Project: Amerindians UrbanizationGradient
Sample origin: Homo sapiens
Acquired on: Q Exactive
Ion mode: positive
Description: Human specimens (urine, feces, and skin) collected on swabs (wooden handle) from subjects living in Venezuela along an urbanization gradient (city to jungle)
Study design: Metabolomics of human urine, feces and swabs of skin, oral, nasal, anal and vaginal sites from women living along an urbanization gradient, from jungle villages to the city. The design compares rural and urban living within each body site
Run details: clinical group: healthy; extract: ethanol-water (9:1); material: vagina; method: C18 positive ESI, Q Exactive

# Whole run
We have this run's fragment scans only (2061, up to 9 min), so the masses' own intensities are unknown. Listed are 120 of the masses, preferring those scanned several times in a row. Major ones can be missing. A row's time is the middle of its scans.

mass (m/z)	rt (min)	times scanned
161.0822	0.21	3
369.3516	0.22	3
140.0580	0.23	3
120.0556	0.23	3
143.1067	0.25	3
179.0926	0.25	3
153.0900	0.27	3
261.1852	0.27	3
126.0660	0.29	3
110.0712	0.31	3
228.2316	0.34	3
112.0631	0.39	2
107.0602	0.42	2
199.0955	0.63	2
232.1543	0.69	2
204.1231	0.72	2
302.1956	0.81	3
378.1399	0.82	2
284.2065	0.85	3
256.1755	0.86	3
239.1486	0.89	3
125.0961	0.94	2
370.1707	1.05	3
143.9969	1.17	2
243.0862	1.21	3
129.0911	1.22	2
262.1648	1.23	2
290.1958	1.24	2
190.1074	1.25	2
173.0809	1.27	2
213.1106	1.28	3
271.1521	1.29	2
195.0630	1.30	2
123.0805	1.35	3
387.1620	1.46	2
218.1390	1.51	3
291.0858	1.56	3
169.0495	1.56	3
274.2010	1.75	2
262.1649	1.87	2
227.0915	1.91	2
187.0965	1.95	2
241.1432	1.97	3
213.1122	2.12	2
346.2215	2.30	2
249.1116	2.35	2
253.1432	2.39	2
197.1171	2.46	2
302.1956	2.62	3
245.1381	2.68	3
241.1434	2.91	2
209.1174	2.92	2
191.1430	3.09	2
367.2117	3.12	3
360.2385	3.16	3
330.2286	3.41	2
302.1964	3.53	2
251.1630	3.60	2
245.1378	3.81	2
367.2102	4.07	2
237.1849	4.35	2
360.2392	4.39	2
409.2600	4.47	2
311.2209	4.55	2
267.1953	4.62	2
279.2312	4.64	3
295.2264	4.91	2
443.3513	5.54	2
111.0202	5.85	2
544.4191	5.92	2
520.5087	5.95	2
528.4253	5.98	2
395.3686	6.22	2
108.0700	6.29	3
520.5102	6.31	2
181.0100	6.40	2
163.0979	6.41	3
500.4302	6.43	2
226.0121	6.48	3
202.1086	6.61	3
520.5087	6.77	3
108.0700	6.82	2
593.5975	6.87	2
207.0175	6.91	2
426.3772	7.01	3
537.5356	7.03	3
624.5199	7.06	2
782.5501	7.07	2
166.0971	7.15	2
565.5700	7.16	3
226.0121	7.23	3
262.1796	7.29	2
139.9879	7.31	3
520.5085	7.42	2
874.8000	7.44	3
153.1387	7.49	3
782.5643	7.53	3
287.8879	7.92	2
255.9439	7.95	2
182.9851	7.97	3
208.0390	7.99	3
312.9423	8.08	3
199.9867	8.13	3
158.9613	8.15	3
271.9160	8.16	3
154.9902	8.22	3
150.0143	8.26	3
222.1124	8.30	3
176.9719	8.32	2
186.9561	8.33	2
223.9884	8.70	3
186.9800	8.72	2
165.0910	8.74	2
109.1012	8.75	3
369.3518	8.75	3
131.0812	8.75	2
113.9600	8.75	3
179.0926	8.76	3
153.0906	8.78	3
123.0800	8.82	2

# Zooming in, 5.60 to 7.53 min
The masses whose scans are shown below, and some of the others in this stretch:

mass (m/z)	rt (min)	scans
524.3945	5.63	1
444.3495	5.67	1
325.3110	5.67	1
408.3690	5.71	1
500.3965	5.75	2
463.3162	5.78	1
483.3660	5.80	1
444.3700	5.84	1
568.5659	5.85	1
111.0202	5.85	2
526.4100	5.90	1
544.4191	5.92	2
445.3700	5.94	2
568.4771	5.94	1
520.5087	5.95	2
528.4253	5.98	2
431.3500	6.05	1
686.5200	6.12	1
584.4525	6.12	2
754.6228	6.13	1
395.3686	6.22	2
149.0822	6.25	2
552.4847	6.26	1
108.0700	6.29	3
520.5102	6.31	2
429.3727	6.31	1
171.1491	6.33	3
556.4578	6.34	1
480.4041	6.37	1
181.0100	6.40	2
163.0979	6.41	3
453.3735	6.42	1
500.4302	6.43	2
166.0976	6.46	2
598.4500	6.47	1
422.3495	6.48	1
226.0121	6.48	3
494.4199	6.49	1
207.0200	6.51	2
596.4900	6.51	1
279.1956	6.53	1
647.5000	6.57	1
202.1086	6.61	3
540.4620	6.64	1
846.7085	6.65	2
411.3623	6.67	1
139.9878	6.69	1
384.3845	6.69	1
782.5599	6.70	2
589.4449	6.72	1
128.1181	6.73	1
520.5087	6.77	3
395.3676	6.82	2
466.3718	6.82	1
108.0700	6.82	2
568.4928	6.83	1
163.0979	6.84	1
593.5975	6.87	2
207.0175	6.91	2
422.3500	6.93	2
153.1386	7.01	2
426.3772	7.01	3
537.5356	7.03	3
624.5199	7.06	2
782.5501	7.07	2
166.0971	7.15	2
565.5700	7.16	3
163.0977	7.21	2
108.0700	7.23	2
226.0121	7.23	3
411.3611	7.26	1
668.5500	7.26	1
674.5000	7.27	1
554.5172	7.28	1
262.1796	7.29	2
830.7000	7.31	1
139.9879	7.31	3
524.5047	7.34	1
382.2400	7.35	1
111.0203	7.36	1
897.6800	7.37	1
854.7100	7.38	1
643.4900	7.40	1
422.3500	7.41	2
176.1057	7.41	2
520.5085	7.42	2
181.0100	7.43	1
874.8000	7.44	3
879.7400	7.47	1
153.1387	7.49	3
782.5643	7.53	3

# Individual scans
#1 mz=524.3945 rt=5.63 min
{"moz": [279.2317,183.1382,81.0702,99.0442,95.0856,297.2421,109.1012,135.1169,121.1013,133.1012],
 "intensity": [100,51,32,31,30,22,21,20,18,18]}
Best ion formula, uncertain: C30H54NO6+. Another ion of the same compound would help confirm this. Estimated probability 0.66.
Fragment ions: 81.0702 = C6H9+ | 95.0856 = C7H11+ | 99.0442 = C5H7O2+ | 109.1012 = C8H13+ | 135.1169 = C10H15+ | 183.1382 = C11H19O2+ | 279.2317 = C18H31O2+ | 297.2421 = C18H33O3+

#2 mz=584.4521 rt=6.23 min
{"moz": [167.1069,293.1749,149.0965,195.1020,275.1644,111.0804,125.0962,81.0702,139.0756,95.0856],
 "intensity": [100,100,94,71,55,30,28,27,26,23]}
Best ion formula, uncertain: C33H62NO7+. Estimated probability 0.58.
Fragment ions: 81.0702 = C6H9+ | 95.0856 = C7H11+ | 111.0804 = C7H11O+ | 139.0756 = C8H11O2+ | 149.0965 = C10H13O+ | 167.1069 = C10H15O2+ | 195.1020 = C11H15O3+ | 275.1644 = C17H23O3+ | 293.1749 = C17H25O4+

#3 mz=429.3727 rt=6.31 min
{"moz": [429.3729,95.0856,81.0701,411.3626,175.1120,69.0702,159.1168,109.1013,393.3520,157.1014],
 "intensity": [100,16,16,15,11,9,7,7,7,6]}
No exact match. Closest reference: cholestan-6-oxo-3,5-diol (LMST01010126), CC(C)CCCC(C)C1CCC2C3CC(=O)C4(O)CC(O)CCC4(C)C3CCC12C ([M+H-H2O]+ 401.3414), shifted by +28.0313 (+C2H4). 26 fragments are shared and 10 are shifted. That gives C29H49O2+. The formula is firmer than the structure.
Fragment ions: 69.0702 = C5H9+ | 81.0701 = C6H9+ | 95.0856 = C7H11+ | 109.1013 = C8H13+ | 157.1014 = C12H13+ | 159.1168 = C12H15+ | 175.1120 = C12H15O+ | 393.3520 = C29H45+ (loss of 2 H2O) | 411.3626 = C29H47O+ (loss of H2O) | 429.3729 = C29H49O2+ precursor

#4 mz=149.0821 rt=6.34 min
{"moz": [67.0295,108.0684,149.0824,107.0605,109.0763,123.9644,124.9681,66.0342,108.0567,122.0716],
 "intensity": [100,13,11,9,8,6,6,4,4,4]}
Ion formula C7H9N4+; adduct and structure open. Estimated probability 1.00.
Fragment ions: 66.0342 = C4H4N+ (loss of C3H5N3) | 67.0295 = C3H3N2+ (loss of C4H6N2) | 107.0605 = C6H7N2+ (loss of CH2N2) | 108.0684 = C6H8N2+• | 109.0763 = C6H9N2+ (loss of CN2) | 149.0824 = C7H9N4+ precursor

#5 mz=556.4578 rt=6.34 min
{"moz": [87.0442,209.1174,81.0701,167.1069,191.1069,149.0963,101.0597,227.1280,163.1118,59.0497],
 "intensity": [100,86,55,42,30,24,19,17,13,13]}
C32H62NO6+; most likely C32H58O6 as [M+NH4]+. No structure assigned. Estimated probability 0.85.
Fragment ions: 59.0497 = C3H7O+ | 81.0701 = C6H9+ | 87.0442 = C4H7O2+ | 101.0597 = C5H9O2+ | 149.0963 = C10H13O+ | 163.1118 = C11H15O+ | 167.1069 = C10H15O2+ | 191.1069 = C12H15O2+ | 209.1174 = C12H17O3+ | 227.1280 = C12H19O4+

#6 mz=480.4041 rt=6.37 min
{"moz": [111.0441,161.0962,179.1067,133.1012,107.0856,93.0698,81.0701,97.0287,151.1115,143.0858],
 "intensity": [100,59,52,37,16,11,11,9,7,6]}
C29H54NO4+; most likely C29H50O4 as [M+NH4]+. No structure assigned. Estimated probability 0.98.
Fragment ions: 81.0701 = C6H9+ | 93.0698 = C7H9+ | 97.0287 = C5H5O2+ | 107.0856 = C8H11+ | 111.0441 = C6H7O2+ | 143.0858 = C11H11+ | 151.1115 = C10H15O+ | 161.0962 = C11H13O+ | 179.1067 = C11H15O2+

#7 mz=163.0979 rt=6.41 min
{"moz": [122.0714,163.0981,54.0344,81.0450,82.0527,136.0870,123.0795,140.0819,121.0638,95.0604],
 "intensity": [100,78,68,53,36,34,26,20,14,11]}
Ion formula C8H11N4+; adduct and structure open. Estimated probability 1.00.
Fragment ions: 54.0344 = C3H4N+ | 81.0450 = C4H5N2+ (loss of C4H6N2) | 95.0604 = C5H7N2+ (loss of C3H4N2) | 121.0638 = C6H7N3+• | 122.0714 = C6H8N3+ (loss of C2H3N) | 136.0870 = C7H10N3+ (loss of HCN) | 163.0981 = C8H11N4+ precursor

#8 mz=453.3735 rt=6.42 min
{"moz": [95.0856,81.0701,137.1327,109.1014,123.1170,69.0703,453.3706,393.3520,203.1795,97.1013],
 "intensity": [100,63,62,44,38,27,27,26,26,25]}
Ion formula C31H49O2+; adduct and structure open. Estimated probability 1.00.
Fragment ions: 69.0703 = C5H9+ | 81.0701 = C6H9+ | 95.0856 = C7H11+ | 97.1013 = C7H13+ | 109.1014 = C8H13+ | 123.1170 = C9H15+ | 137.1327 = C10H17+ | 203.1795 = C15H23+ | 393.3520 = C29H45+ (loss of C2H4O2) | 453.3706 = C31H49O2+ precursor

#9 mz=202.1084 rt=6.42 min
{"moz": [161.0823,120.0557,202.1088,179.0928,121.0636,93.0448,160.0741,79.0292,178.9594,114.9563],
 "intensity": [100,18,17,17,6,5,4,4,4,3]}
Ion formula C10H12N5+; adduct and structure open. Estimated probability 1.00.
Fragment ions: 79.0292 = C4H3N2+ | 93.0448 = C5H5N2+ | 120.0557 = C6H6N3+ (loss of C4H6N2) | 161.0823 = C8H9N4+ (loss of C2H3N) | 202.1088 = C10H12N5+ precursor

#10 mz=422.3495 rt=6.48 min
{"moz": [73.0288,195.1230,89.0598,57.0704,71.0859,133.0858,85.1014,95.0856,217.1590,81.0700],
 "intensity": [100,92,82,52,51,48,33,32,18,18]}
C22H48NO6+; most likely C22H44O6 as [M+NH4]+. No structure assigned. Estimated probability 0.92.
Possible structures for C22H44O6 [M+NH4]+ (probability): 0.20 CCCCCCCCCCCCCOCCOCCOCCOCCOC=O (in silico) | 0.80 not listed
Fragment ions: 57.0704 = C4H9+ | 71.0859 = C5H11+ | 73.0288 = C3H5O2+ | 81.0700 = C6H9+ | 85.1014 = C6H13+ | 95.0856 = C7H11+ | 195.1230 = C8H19O5+ | 217.1590 = C15H21O+

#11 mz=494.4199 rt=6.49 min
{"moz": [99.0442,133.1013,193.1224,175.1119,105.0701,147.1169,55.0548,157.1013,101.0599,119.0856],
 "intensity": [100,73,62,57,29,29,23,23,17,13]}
Best ion formula, uncertain: C30H56NO4+. Estimated probability 0.88.
Fragment ions: 55.0548 = C4H7+ | 99.0442 = C5H7O2+ | 101.0599 = C5H9O2+ | 105.0701 = C8H9+ | 119.0856 = C9H11+ | 147.1169 = C11H15+ | 157.1013 = C12H13+ | 175.1119 = C12H15O+ | 193.1224 = C12H17O2+

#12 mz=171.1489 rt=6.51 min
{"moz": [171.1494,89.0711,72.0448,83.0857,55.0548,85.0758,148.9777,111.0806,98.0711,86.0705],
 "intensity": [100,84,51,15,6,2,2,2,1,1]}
C9H19N2O+; most likely C9H18N2O as [M+H]+. No structure assigned. Estimated probability 0.90.
Possible structures for C9H18N2O [M+H]+ (probability): 0.28 3-Cyclohexyl-1,1-dimethylurea, CN(C)C(=O)NC1CCCCC1 | 0.72 not listed
Fragment ions: 55.0548 = C4H7+ | 72.0448 = C3H6NO+ (loss of C6H13N) | 83.0857 = C6H11+ (loss of C3H8N2O) | 89.0711 = C3H9N2O+ (loss of C6H10) | 171.1494 = C9H19N2O+ precursor

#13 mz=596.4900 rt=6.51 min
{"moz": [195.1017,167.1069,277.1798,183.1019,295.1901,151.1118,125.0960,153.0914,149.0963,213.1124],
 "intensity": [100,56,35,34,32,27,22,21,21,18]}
C35H66NO6+; most likely C35H62O6 as [M+NH4]+. No structure assigned. Estimated probability 0.95.
Fragment ions: 149.0963 = C10H13O+ | 151.1118 = C10H15O+ | 153.0914 = C9H13O2+ | 167.1069 = C10H15O2+ | 183.1019 = C10H15O3+ | 195.1017 = C11H15O3+ | 213.1124 = C11H17O4+ | 277.1798 = C17H25O3+ | 295.1901 = C17H27O4+

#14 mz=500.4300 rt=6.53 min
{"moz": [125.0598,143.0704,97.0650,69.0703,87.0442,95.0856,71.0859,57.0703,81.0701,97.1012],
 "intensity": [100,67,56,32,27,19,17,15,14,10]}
Formula only (level 4): C29H54O5, [M+NH4]+.
Fragment ions: 57.0703 = C4H9+ | 69.0703 = C5H9+ | 71.0859 = C5H11+ | 81.0701 = C6H9+ | 87.0442 = C4H7O2+ | 95.0856 = C7H11+ | 97.0650 = C6H9O+ | 97.1012 = C7H13+ | 125.0598 = C7H9O2+ | 143.0704 = C7H11O3+

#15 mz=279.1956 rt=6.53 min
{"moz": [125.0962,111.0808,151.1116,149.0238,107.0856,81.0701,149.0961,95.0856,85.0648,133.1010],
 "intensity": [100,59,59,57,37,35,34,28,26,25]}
Ion formula C17H27O3+; adduct and structure open. Estimated probability 1.00.
Fragment ions: 81.0701 = C6H9+ | 85.0648 = C5H9O+ | 95.0856 = C7H11+ | 107.0856 = C8H11+ | 111.0808 = C7H11O+ | 149.0961 = C10H13O+ | 151.1116 = C10H15O+

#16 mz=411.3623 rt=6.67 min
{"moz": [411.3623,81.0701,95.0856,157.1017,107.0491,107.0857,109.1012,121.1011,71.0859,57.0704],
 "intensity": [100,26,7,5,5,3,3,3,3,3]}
Ion formula C29H47O+; adduct and structure open. Estimated probability 1.00.
Fragment ions: 57.0704 = C4H9+ | 71.0859 = C5H11+ | 81.0701 = C6H9+ | 95.0856 = C7H11+ | 107.0491 = C7H7O+ | 107.0857 = C8H11+ | 109.1012 = C8H13+ | 157.1017 = C12H13+ | 411.3623 = C29H47O+ precursor

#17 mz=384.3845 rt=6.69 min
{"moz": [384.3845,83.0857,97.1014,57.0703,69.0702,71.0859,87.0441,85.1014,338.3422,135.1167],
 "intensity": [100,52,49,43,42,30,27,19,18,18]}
C24H50NO2+; most likely C24H49NO2 as [M+H]+. No structure assigned. Estimated probability 0.80.
Fragment ions: 57.0703 = C4H9+ | 69.0702 = C5H9+ | 71.0859 = C5H11+ | 83.0857 = C6H11+ | 85.1014 = C6H13+ | 87.0441 = C4H7O2+ | 97.1014 = C7H13+ | 135.1167 = C10H15+ | 338.3422 = C22H44NO+ (loss of C2H6O) | 384.3845 = C24H50NO2+ precursor

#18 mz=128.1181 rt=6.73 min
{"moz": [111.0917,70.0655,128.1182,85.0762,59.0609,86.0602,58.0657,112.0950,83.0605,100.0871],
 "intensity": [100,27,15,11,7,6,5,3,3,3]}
Ion formula C6H14N3+; adduct and structure open. Estimated probability 1.00.
Possible structures for C6H13N3 [M+H]+ (probability): 0.10 2-(2-methyl-4,5-dihydroimidazol-1-yl)ethanamine, CC1=NCCN1CCN | 0.90 not listed
Fragment ions: 58.0657 = C3H8N+ (loss of C3H6N2) | 59.0609 = C2H7N2+ (loss of C4H7N) | 70.0655 = C4H8N+ (loss of C2H6N2) | 85.0762 = C4H9N2+ (loss of C2H5N) | 111.0917 = C6H11N2+ (loss of NH3) | 128.1182 = C6H14N3+ precursor

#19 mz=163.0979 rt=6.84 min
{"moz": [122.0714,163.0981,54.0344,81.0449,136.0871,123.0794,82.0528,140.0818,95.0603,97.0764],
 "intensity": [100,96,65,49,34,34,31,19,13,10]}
Ion formula C8H11N4+; adduct and structure open. Estimated probability 1.00.
Fragment ions: 54.0344 = C3H4N+ | 81.0449 = C4H5N2+ (loss of C4H6N2) | 95.0603 = C5H7N2+ (loss of C3H4N2) | 97.0764 = C5H9N2+ (loss of C3H2N2) | 122.0714 = C6H8N3+ (loss of C2H3N) | 136.0871 = C7H10N3+ (loss of HCN) | 163.0981 = C8H11N4+ precursor

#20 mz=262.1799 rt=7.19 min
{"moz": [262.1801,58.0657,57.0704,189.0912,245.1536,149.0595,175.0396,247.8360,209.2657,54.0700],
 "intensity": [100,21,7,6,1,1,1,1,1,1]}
Ion formula C16H24NO2+; adduct and structure open. Estimated probability 1.00.
Fragment ions: 57.0704 = C4H9+ | 58.0657 = C3H8N+ | 149.0595 = C9H9O2+ | 189.0912 = C12H13O2+ (loss of C4H11N) | 245.1536 = C16H21O2+ (loss of NH3) | 262.1801 = C16H24NO2+ precursor

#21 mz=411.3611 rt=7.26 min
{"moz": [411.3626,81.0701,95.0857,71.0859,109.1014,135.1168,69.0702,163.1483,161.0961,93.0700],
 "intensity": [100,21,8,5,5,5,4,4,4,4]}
C29H47O+; most likely C29H46O as [M+H]+. No structure assigned. Estimated probability 0.84. Class: Steroids and steroid derivatives.
Possible structures for C29H46O [M+H]+ (probability): 0.07 Stigmasta-3,5-dien-7-one, CCC(CCC(C)C1CCC2C3C(=O)C=C4C=CCCC4(C)C3CCC12C)C(C)C | 0.05 CCC(CCC(C)C1CCC2C3CC=C4CC(=O)C=CC4(C)C3CCC12C)C(C)C | 0.04 2,4-Methylene cholesterol, C=C1CC2(C)C(=CCC3C2CCC2(C)C(C(C)CCCC(C)C)CCC32)C(=C)C1O | 0.84 not listed
Fragment ions: 69.0702 = C5H9+ | 71.0859 = C5H11+ | 81.0701 = C6H9+ | 93.0700 = C7H9+ | 95.0857 = C7H11+ | 109.1014 = C8H13+ | 135.1168 = C10H15+ | 161.0961 = C11H13O+ | 163.1483 = C12H19+ | 411.3626 = C29H47O+ precursor

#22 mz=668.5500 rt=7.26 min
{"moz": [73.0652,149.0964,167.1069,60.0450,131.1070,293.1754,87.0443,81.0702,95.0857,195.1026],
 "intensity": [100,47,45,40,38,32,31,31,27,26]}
Small ions: 149.0964 C10H13O+, 131.1070 C7H15O2+, 95.0857 C7H11+, 87.0443 C4H7O2+, 81.0702 C6H9+, 73.0652 C4H9O+, 60.0450 C2H6NO+. Formula: undetermined. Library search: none.

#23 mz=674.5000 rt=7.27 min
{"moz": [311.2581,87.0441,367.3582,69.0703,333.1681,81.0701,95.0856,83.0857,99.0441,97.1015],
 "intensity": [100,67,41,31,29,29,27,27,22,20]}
Best ion formula, uncertain: C38H69NNaO7+. Another ion of the same compound would help confirm this. Estimated probability 0.73.
Fragment ions: 69.0703 = C5H9+ | 81.0701 = C6H9+ | 83.0857 = C6H11+ | 87.0441 = C4H7O2+ | 95.0856 = C7H11+ | 97.1015 = C7H13+ | 99.0441 = C5H7O2+ | 311.2581 = C19H35O3+ | 333.1681 = C17H26NaO5+ | 367.3582 = C24H47O2+

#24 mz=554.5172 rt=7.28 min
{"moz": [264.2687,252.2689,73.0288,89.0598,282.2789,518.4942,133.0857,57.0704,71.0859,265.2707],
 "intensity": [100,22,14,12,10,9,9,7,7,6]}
C34H68NO4+; most likely C34H67NO4 as [M+H]+. No structure assigned. Estimated probability 0.99. Class: Sphingolipids.
Fragment ions: 57.0704 = C4H9+ | 71.0859 = C5H11+ | 73.0288 = C3H5O2+ | 252.2689 = C17H34N+ | 264.2687 = C18H34N+ | 282.2789 = C18H36NO+ | 518.4942 = C34H64NO2+ (loss of 2 H2O)

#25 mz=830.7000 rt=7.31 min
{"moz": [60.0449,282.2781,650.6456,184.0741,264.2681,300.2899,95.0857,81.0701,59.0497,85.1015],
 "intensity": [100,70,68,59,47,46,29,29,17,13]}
Small ions: 95.0857 C7H11+, 85.1015 C6H13+, 81.0701 C6H9+, 60.0449 C2H6NO+, 59.0497 C3H7O+. Formula: undetermined. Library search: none.

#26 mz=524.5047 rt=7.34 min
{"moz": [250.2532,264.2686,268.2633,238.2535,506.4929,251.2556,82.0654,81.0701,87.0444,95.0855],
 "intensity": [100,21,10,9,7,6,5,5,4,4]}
C33H66NO3+; most likely C33H65NO3 as [M+H]+. No structure assigned. Estimated probability 0.97.
Fragment ions: 81.0701 = C6H9+ | 82.0654 = C5H8N+ | 238.2535 = C16H32N+ | 250.2532 = C17H32N+ | 264.2686 = C18H34N+ | 268.2633 = C17H34NO+ | 506.4929 = C33H64NO2+ (loss of H2O)

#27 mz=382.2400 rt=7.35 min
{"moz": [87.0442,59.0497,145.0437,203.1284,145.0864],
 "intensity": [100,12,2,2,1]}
Small ions: 87.0442 C4H7O2+, 59.0497 C3H7O+. Tentative formulas, best first: C21H36NO3S+ 0.37. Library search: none.

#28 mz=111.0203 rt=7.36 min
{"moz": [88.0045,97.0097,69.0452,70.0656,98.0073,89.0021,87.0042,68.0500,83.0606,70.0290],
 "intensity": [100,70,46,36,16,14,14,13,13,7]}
Formula: undetermined. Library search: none.

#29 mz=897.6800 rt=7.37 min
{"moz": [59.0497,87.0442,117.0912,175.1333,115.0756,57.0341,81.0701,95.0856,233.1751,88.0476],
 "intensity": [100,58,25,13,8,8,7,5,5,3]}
Small ions: 117.0912 C6H13O2+, 115.0756 C6H11O2+, 95.0856 C7H11+, 87.0442 C4H7O2+, 81.0701 C6H9+, 59.0497 C3H7O+, 57.0341 C3H5O+. Formula: undetermined. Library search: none.

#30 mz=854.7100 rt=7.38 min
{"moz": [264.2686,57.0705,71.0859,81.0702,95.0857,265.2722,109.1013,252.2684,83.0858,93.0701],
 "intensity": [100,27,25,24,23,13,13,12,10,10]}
Small ions: 109.1013 C8H13+, 95.0857 C7H11+, 93.0701 C7H9+, 83.0858 C6H11+, 81.0702 C6H9+, 71.0859 C5H11+, 57.0705 C4H9+. Formula: undetermined. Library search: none.

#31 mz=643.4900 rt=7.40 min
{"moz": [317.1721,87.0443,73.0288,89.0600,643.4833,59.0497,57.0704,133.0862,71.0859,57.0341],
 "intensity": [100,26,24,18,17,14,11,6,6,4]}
Small ions: 89.0600 C4H9O2+, 87.0443 C4H7O2+, 73.0288 C3H5O2+, 71.0859 C5H11+, 59.0497 C3H7O+, 57.0704 C4H9+. Possible markers: 89.0600 (polyethylene glycol unit). Tentative formulas, best first: C35H67N2O8+ 0.32; C38H68NaO6+ 0.11. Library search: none.

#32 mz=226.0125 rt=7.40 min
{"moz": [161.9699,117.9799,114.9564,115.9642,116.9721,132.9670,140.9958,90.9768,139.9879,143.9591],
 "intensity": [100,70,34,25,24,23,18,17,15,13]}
Reads as inorganic or metal-containing ion. Estimated probability 0.80.

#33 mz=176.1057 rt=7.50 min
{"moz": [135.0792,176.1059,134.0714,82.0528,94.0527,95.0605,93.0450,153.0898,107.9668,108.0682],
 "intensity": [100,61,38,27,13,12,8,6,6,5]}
Small ions: 134.0714 C7H8N3+. Formula: undetermined. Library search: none.

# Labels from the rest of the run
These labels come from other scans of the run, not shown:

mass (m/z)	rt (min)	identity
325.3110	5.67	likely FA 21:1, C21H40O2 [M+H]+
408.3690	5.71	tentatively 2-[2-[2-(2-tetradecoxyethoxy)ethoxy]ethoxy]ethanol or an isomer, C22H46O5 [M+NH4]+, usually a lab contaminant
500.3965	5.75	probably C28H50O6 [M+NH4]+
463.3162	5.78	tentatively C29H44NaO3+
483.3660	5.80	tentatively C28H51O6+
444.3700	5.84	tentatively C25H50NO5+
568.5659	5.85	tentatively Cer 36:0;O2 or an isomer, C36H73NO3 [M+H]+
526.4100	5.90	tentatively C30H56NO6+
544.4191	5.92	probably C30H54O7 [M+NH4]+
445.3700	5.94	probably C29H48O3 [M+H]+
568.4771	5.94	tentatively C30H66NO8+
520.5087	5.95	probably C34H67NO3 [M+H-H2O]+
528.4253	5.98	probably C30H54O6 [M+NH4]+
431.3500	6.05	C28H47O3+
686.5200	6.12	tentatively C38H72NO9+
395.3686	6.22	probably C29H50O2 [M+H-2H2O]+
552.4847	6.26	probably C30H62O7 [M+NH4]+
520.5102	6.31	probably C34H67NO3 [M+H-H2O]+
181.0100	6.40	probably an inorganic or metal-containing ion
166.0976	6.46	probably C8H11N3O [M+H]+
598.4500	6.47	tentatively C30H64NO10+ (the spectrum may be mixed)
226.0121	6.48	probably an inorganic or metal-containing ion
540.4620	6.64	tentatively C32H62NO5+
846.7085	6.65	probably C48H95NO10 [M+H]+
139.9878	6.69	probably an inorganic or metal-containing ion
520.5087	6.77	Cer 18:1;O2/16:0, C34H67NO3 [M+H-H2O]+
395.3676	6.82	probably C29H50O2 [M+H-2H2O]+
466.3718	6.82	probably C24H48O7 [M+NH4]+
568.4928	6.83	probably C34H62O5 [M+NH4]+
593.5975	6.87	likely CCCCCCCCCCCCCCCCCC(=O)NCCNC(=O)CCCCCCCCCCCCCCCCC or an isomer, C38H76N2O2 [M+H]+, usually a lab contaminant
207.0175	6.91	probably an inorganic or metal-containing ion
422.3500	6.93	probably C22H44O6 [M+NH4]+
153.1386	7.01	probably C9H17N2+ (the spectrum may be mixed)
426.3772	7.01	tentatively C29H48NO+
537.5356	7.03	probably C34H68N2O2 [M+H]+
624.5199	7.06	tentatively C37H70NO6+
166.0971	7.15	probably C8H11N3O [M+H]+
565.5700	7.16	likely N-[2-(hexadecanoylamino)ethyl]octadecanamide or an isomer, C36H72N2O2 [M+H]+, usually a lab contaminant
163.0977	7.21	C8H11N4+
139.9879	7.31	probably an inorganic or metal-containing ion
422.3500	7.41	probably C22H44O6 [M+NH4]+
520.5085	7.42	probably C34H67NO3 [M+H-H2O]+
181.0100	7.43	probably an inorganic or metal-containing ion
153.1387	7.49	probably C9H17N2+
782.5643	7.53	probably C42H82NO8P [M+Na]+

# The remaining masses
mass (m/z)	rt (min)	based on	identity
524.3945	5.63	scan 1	tentatively C30H54NO6+
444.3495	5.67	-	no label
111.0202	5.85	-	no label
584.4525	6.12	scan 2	tentatively C33H62NO7+
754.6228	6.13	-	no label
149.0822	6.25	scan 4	C7H9N4+
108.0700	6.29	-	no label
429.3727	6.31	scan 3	C29H49O2+
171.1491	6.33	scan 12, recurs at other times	probably C9H18N2O [M+H]+ (perhaps background, or a peak's tail)
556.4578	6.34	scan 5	probably C32H58O6 [M+NH4]+
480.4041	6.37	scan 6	probably C29H50O4 [M+NH4]+
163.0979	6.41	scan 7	C8H11N4+
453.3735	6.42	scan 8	C31H49O2+
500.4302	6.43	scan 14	probably C29H54O5 [M+NH4]+
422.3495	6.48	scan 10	probably C22H44O6 [M+NH4]+
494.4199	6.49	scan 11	tentatively C30H56NO4+
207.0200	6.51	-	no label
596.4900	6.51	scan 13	probably C35H62O6 [M+NH4]+
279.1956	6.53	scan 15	C17H27O3+
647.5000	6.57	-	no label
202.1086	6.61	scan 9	C10H12N5+
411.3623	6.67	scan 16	C29H47O+
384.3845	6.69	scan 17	probably C24H49NO2 [M+H]+
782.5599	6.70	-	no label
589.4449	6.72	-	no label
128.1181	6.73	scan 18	C6H14N3+
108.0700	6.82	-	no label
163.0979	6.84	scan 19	C8H11N4+
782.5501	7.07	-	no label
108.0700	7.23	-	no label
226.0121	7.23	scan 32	probably an inorganic or metal-containing ion
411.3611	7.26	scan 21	probably C29H46O [M+H]+
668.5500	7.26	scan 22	no label
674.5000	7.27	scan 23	tentatively C38H69NNaO7+
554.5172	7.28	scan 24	probably C34H67NO4 [M+H]+
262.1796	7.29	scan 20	C16H24NO2+
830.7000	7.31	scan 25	no label
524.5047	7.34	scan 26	probably C33H65NO3 [M+H]+
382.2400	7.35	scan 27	no label
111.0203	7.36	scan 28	no label
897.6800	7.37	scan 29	no label
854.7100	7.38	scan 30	no label
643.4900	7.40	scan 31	no label
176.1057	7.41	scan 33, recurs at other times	no label (perhaps background, or a peak's tail)
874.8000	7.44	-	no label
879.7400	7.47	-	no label